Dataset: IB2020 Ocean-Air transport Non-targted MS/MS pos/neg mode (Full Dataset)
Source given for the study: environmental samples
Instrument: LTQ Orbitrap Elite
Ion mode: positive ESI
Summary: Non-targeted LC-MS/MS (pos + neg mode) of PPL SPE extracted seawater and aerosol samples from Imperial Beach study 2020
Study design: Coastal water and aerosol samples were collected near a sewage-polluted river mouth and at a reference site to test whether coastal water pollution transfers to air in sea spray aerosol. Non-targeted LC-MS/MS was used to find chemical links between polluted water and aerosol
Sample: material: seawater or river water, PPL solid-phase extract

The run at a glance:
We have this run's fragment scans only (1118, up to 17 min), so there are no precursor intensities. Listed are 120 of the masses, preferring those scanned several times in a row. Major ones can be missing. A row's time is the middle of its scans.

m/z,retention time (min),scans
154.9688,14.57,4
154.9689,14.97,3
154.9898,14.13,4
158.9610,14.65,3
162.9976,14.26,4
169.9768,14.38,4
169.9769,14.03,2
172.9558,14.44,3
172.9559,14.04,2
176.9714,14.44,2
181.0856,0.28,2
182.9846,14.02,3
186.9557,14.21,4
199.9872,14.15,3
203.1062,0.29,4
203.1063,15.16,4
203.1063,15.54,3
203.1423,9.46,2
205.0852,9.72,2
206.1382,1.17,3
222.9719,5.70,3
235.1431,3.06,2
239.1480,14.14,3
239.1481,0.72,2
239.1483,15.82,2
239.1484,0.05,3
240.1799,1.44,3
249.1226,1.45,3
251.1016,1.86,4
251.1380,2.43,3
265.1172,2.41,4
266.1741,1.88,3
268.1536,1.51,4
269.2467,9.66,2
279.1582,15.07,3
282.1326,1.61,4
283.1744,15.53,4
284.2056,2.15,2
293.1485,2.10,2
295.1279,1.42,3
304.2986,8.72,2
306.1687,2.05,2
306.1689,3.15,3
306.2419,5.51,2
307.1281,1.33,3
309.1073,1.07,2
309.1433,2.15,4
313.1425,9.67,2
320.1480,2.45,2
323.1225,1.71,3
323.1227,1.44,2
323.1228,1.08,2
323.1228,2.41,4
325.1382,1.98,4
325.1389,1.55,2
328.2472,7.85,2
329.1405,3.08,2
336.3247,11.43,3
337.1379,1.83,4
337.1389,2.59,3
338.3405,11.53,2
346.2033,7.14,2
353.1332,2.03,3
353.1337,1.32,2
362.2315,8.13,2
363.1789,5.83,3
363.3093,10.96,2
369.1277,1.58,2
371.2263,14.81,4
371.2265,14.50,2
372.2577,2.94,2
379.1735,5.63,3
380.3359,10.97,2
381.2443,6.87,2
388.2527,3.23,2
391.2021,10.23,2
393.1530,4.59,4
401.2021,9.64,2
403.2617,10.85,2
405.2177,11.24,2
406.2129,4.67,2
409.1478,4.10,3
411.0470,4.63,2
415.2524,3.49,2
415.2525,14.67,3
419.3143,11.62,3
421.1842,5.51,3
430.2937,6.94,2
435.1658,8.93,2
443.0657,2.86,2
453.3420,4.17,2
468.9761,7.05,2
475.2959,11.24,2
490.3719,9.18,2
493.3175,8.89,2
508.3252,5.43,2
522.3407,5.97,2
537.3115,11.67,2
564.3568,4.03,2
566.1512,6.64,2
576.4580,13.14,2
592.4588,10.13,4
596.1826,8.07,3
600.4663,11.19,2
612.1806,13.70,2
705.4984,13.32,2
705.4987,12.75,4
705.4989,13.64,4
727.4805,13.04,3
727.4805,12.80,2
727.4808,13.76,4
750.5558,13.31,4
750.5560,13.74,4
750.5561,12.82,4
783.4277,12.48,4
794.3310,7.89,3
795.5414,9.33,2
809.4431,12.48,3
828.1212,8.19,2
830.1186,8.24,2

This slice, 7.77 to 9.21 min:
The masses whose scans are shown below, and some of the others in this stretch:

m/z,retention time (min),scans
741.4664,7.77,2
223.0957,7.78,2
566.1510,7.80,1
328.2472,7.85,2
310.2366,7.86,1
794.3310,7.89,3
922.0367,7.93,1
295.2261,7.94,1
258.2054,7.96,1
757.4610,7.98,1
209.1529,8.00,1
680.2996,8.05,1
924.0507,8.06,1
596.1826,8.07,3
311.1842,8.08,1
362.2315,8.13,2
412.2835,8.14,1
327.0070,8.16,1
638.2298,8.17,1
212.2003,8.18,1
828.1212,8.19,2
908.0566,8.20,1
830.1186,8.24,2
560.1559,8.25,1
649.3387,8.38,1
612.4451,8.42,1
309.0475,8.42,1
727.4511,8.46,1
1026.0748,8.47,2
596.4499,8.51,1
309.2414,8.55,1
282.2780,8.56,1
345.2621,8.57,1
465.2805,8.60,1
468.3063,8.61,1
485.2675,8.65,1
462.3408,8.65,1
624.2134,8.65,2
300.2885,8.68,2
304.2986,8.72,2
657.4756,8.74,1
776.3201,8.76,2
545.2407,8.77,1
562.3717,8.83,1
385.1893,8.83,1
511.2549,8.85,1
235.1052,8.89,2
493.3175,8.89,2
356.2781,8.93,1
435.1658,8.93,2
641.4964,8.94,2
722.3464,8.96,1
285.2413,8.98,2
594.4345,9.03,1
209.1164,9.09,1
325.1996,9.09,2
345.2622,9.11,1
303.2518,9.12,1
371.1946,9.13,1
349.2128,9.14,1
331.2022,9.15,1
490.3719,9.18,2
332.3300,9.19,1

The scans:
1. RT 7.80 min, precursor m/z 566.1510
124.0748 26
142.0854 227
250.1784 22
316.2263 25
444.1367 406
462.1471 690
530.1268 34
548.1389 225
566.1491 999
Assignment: Level 4: C24H23ClF3N7O4 | [M+H]+.
Fragment ions: 566.1491 = precursor; 548.1389 = C24H22ClF3N7O3+ (loss of H2O); 530.1268 = C24H20ClF3N7O2+ (loss of 2 H2O); 142.0854 = C7H12NO2+

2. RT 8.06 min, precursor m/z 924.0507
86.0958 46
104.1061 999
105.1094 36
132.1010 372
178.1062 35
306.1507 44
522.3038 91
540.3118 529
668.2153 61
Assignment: Small ions: 132.1010 C6H14NO2+, 104.1061 C5H14NO+. Often a marker: 104.1061 (choline); isomers are possible. No formula scored well. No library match.

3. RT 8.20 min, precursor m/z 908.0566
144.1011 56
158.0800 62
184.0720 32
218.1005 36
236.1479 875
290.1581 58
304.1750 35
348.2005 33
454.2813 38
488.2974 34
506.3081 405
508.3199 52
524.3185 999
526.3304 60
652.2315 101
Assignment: Small ions: 158.0800 C7H12NO3+, 144.1011 C7H14NO2+. No formula scored well. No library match.

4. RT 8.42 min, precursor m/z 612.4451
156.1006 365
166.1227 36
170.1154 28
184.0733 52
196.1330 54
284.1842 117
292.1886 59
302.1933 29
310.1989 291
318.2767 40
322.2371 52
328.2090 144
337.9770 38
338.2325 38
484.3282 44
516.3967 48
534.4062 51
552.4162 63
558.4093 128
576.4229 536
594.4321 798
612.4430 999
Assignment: Ion formula probably C34H62NO8+. (p = 0.58).
Fragment ions: 612.4430 = precursor; 594.4321 = C34H60NO7+ (loss of H2O); 576.4229 = C34H58NO6+ (loss of 2 H2O); 328.2090 = C17H30NO5+; 318.2767 = C21H36NO+; 310.1989 = C17H28NO4+; 292.1886 = C17H26NO3+; 284.1842 = C15H26NO4+; 156.1006 = C8H14NO2+

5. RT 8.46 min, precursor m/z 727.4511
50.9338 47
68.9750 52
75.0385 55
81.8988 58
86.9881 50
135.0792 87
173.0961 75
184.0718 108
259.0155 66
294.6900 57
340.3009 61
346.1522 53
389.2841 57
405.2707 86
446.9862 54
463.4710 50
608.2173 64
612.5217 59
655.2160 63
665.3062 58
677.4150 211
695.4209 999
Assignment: Mass differences fit CH4O to 695.4209. Small ions: 135.0792 C9H11O+. No formula scored well. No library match.

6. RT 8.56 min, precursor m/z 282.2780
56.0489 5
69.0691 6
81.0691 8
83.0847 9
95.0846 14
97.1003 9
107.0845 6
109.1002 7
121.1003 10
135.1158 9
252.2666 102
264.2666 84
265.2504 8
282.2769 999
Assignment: Ion formula C18H36NO+; adduct and structure open. (p = 1.00).
Fragment ions: 282.2769 = precursor; 265.2504 = C18H33O+ (loss of NH3); 264.2666 = C18H34N+ (loss of H2O); 252.2666 = C17H34N+ (loss of CH2O); 135.1158 = C10H15+; 121.1003 = C9H13+; 109.1002 = C8H13+; 107.0845 = C8H11+; 97.1003 = C7H13+; 95.0846 = C7H11+; 83.0847 = C6H11+; 81.0691 = C6H9+; 69.0691 = C5H9+; 56.0489 = C3H6N+

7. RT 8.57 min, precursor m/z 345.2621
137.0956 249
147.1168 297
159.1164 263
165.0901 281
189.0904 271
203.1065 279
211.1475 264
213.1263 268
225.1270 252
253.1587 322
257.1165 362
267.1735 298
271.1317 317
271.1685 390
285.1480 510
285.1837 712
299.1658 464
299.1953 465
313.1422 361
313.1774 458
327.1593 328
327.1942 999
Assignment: Ion formula probably C19H37O5+. Another ion of the same compound would help confirm this.

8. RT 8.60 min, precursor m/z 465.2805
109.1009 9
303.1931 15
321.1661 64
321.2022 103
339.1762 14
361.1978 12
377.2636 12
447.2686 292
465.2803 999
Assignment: Likely formula C24H42O7 ([M+Na]+, ion C24H42NaO7+). (p = 0.96).
Fragment ions: 465.2803 = precursor; 447.2686 = C24H40NaO6+ (loss of H2O); 377.2636 = C21H38NaO4+ (loss of C3H4O3); 339.1762 = C16H28NaO6+; 321.2022 = C17H30NaO4+

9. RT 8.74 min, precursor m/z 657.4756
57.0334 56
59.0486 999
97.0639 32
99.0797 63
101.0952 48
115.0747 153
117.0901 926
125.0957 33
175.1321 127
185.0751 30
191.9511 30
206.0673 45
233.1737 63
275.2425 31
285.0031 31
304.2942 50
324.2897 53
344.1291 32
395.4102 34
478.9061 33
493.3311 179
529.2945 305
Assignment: Likely PPG (11), CC(O)COC(C)COC(C)COC(C)COC(C)COC(C)COC(C)COC(C)COC(C)COC(C)COC(C)CO (C33H68O12, [M+H]+). (p = 0.88). Likely class: Organooxygen compounds.
Candidates for C33H68O12 [M+H]+, with the chance of each: PPG (11), CC(O)COC(C)COC(C)COC(C)COC(C)COC(C)COC(C)COC(C)COC(C)COC(C)COC(C)CO, p=88%; other, p=12%
Fragment ions: 233.1737 = C12H25O4+; 175.1321 = C9H19O3+; 117.0901 = C6H13O2+; 115.0747 = C6H11O2+; 101.0952 = C6H13O+; 99.0797 = C6H11O+; 59.0486 = C3H7O+; 57.0334 = C3H5O+

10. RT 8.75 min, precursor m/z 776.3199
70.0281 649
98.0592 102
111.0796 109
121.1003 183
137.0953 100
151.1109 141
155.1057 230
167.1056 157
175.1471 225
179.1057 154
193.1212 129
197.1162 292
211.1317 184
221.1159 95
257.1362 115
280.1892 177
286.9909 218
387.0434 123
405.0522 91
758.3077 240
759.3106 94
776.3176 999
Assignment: Mass differences fit H2O to 758.3077. Small ions: 167.1056 C10H15O2+, 155.1057 C9H15O2+, 151.1109 C10H15O+, 137.0953 C9H13O+, 121.1003 C9H13+, 111.0796 C7H11O+, 98.0592 C5H8NO+, 70.0281 C3H4NO+. No formula scored well. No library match.

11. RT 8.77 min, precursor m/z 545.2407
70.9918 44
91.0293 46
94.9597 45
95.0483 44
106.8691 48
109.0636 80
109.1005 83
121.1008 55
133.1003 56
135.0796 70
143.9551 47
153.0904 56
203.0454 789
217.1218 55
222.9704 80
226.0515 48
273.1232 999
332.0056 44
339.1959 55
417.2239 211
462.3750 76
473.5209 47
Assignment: Possibly a dimer of the ion at 273.1232. Small ions: 135.0796 C9H11O+, 133.1003 C10H13+, 109.1005 C8H13+, 109.0636 C7H9O+. No formula scored well. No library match.

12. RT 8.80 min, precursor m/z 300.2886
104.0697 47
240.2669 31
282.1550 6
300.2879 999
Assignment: Likely formula C18H37NO2 ([M+H]+, ion C18H38NO2+). (p = 0.80).
Fragment ions: 300.2879 = precursor; 240.2669 = C16H34N+ (loss of C2H4O2); 104.0697 = C4H10NO2+

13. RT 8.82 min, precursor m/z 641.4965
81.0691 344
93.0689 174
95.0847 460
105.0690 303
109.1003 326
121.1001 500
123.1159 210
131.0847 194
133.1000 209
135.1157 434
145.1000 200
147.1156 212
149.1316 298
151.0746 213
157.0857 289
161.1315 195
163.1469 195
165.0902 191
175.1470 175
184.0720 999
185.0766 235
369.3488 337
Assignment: Small ions: 165.0902 C10H13O2+, 163.1469 C12H19+, 161.1315 C12H17+, 151.0746 C9H11O2+, 149.1316 C11H17+, 147.1156 C11H15+, 145.1000 C11H13+, 135.1157 C10H15+, 133.1000 C10H13+, 131.0847 C10H11+, 123.1159 C9H15+, 121.1001 C9H13+, 109.1003 C8H13+, 105.0690 C8H9+, 95.0847 C7H11+, 93.0689 C7H9+, 81.0691 C6H9+. No formula scored well. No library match.

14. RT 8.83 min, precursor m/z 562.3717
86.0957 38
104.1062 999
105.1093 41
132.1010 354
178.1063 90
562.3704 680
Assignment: [M+H]+ of C32H51NO7; a weak lead is LDGCC 22:6, CCC=CCC=CCC=CCC=CCC=CCC=CCCC(=O)OCC(O)COC(OCC[N+](C)(C)C)C(=O)[O-] or something close to it. (p = 0.66).
Fragment ions: 562.3704 = precursor; 178.1063 = C7H16NO4+; 132.1010 = C6H14NO2+; 104.1062 = C5H14NO+

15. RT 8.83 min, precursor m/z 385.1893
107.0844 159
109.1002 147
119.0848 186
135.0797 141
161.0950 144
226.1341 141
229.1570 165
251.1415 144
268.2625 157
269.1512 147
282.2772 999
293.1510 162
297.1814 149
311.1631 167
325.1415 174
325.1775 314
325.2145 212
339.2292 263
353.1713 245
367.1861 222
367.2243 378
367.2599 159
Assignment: Small ions: 135.0797 C9H11O+, 119.0848 C9H11+, 109.1002 C8H13+, 107.0844 C8H11+. No formula scored well. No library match.

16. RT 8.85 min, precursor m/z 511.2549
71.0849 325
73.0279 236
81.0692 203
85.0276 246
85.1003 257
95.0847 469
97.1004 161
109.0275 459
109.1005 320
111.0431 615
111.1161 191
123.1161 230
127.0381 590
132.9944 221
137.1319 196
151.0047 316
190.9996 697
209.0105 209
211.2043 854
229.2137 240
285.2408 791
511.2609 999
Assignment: Small ions: 137.1319 C10H17+, 127.0381 C6H7O3+, 123.1161 C9H15+, 111.1161 C8H15+, 111.0431 C6H7O2+, 109.1005 C8H13+, 109.0275 C6H5O2+, 97.1004 C7H13+, 95.0847 C7H11+, 85.1003 C6H13+, 85.0276 C4H5O2+, 81.0692 C6H9+, 73.0279 C3H5O2+, 71.0849 C5H11+. Candidate ion formulas, none certain: C23H43O10S+, score 0.17. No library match.

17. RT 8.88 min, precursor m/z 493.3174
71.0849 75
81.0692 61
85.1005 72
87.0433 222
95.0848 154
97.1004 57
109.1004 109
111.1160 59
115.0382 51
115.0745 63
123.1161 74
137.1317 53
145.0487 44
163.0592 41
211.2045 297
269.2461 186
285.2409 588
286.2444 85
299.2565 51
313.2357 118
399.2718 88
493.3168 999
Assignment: Candidate ion formulas, none certain: C25H49O7S+, score 0.78. Top candidate: [M+H]+ of C25H48O7S. Assuming C25H49O7S+: assigned ions: 399.2718 C22H39O6+, 313.2357 C18H33O4+, 299.2565 C18H35O3+, 285.2409 C17H33O3+, 269.2461 C17H33O2+, 211.2045 C14H27O+, 163.0592 C6H11O5+, 145.0487 C6H9O4+, 137.1317 C10H17+, 123.1161 C9H15+, 115.0745 C6H11O2+, 115.0382 C5H7O3+, 111.1160 C8H15+, 109.1004 C8H13+, 97.1004 C7H13+, 95.0848 C7H11+, 87.0433 C4H7O2+, 85.1005 C6H13+, 81.0692 C6H9+, 71.0849 C5H11+. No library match.

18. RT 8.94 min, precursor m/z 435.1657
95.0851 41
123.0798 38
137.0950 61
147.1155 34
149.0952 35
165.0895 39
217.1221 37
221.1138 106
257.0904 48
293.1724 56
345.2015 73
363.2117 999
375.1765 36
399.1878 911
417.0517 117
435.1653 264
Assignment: Mass differences fit HCl to 399.1878. Small ions: 137.0950 C9H13O+. No formula scored well. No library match.

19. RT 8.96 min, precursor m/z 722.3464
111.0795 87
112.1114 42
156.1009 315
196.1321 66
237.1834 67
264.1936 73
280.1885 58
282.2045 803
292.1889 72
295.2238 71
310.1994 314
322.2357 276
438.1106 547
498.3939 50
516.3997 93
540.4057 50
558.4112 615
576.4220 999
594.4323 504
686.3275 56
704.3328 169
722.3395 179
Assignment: Mass differences fit H2O to 704.3328. Small ions: 156.1009 C8H14NO2+, 111.0795 C7H11O+. No formula scored well. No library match.

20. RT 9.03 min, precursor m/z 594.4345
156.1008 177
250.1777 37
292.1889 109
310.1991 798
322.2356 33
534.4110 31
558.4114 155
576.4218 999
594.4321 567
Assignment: Ion formula probably C34H60NO7+. (p = 0.73).
Fragment ions: 594.4321 = precursor; 576.4218 = C34H58NO6+ (loss of H2O); 558.4114 = C34H56NO5+ (loss of 2 H2O); 310.1991 = C17H28NO4+; 292.1889 = C17H26NO3+; 156.1008 = C8H14NO2+

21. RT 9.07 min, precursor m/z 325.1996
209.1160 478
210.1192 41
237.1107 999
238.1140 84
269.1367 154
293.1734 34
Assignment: Likely formula C18H28O5 ([M+H]+, ion C18H29O5+). (p = 0.82).
Fragment ions: 269.1367 = C14H21O5+ (loss of C4H8); 237.1107 = C13H17O4+ (loss of C5H12O); 209.1160 = C12H17O3+

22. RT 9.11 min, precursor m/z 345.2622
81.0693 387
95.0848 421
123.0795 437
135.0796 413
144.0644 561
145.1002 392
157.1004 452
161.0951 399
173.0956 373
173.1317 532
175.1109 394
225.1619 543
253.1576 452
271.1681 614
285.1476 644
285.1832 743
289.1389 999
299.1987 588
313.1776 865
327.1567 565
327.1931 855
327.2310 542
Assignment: Ion formula probably C19H37O5+. Another ion of the same compound would help confirm this.

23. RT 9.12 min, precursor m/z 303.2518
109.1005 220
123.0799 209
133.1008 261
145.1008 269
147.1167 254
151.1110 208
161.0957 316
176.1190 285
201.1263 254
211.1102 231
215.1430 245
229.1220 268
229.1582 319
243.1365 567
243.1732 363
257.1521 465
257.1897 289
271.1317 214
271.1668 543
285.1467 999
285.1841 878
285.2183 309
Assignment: Ion formula probably C17H35O4+. Another ion of the same compound would help confirm this.

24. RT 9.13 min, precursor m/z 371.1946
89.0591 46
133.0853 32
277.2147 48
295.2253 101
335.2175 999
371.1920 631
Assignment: Ion formula probably C18H33ClNaO4+. (p = 0.67).
Candidates for C18H33ClO4 [M+Na]+, with the chance of each: CCC(Cl)C1OC(C)(CC(CC)C(O)CC(=O)OC)CC1CC, p=10%; other, p=90%
Fragment ions: 371.1920 = precursor; 335.2175 = C18H32NaO4+ (loss of HCl); 295.2253 = C18H31O3+; 277.2147 = C18H29O2+

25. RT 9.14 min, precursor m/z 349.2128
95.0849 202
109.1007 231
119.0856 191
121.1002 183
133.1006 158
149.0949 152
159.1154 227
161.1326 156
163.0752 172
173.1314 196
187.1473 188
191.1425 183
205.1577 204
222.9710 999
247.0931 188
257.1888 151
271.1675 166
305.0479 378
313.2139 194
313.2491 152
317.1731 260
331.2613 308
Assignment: Ion formula probably C19H34KO3+. Another ion of the same compound would help confirm this.

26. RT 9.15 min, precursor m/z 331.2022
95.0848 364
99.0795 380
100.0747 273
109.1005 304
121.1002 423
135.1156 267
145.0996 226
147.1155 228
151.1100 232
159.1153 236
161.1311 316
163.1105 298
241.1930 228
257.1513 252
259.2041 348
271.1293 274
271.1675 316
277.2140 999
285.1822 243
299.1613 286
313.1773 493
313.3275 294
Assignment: Small ions: 163.1105 C11H15O+, 161.1311 C12H17+, 159.1153 C12H15+, 147.1155 C11H15+, 135.1156 C10H15+, 121.1002 C9H13+, 109.1005 C8H13+, 100.0747 C5H10NO+, 99.0795 C6H11O+, 95.0848 C7H11+. No formula scored well. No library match.

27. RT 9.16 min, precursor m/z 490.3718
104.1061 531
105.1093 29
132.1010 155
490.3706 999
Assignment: [M+H]+ of C26H51NO7; probably LDGCC 16:0, CCCCCCCCCCCCCCCC(=O)OCC(O)COC(OCC[N+](C)(C)C)C(=O)[O-] or a near isomer. (p = 0.84).
Fragment ions: 490.3706 = precursor; 132.1010 = C6H14NO2+; 104.1061 = C5H14NO+

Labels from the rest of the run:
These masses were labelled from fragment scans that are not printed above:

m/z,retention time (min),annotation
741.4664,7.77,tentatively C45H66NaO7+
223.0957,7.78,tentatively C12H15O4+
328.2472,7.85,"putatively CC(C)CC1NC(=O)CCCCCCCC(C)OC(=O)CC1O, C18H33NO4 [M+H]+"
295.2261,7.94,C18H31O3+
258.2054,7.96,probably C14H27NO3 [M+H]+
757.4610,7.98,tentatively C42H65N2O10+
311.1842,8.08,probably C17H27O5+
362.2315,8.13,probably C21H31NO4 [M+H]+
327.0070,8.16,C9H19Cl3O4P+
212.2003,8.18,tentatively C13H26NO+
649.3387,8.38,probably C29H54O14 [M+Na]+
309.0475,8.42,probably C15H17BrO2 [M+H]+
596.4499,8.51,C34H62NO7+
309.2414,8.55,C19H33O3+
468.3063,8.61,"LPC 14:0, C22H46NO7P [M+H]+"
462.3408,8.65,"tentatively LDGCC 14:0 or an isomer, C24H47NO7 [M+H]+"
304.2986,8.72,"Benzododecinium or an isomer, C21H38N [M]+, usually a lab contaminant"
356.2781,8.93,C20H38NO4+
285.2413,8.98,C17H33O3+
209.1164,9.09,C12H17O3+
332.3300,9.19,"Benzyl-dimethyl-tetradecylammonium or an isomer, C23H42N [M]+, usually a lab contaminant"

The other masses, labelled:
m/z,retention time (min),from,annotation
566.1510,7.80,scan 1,probably C24H23ClF3N7O4 [M+H]+
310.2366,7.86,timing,probably [M+H-H2O]+ of the molecule that gives 328.2472 (putatively CC(C)CC1NC(=O)CCCCCCCC(C)OC(=O)CC1O)
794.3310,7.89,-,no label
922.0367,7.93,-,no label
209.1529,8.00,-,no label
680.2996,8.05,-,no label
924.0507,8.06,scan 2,no label
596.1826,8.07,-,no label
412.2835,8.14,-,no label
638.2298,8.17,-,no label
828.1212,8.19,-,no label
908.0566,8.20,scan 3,no label
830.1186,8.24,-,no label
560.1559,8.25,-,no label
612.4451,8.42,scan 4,tentatively C34H62NO8+
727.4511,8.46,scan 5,no label
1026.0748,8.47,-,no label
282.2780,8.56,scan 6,C18H36NO+
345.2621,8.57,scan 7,tentatively C19H37O5+
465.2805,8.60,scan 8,probably C24H42O7 [M+Na]+
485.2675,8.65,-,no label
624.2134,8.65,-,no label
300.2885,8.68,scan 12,probably C18H37NO2 [M+H]+
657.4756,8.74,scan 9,"likely PPG (11), C33H68O12 [M+H]+, usually a lab contaminant"
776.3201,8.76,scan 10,no label
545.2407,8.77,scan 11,no label
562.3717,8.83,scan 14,"tentatively LDGCC 22:6 or an isomer, C32H51NO7 [M+H]+"
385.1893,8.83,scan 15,no label
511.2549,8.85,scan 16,no label
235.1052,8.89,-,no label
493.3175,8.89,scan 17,no label
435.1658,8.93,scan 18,no label
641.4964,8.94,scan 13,no label
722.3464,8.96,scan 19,no label
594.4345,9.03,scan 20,tentatively C34H60NO7+
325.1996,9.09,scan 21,probably C18H28O5 [M+H]+
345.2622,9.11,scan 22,tentatively C19H37O5+
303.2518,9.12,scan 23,tentatively C17H35O4+
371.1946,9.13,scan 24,tentatively C18H33ClNaO4+
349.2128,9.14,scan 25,tentatively C19H34KO3+
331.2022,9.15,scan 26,no label
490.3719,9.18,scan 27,"likely LDGCC 16:0 or an isomer, C26H51NO7 [M+H]+"

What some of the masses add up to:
- At 7.85 min, 2 masses probably come from one molecule, putatively CC(C)CC1NC(=O)CCCCCCCC(C)OC(=O)CC1O (C18H33NO4): 328.2472 [M+H]+ and 310.2366 [M+H-H2O]+.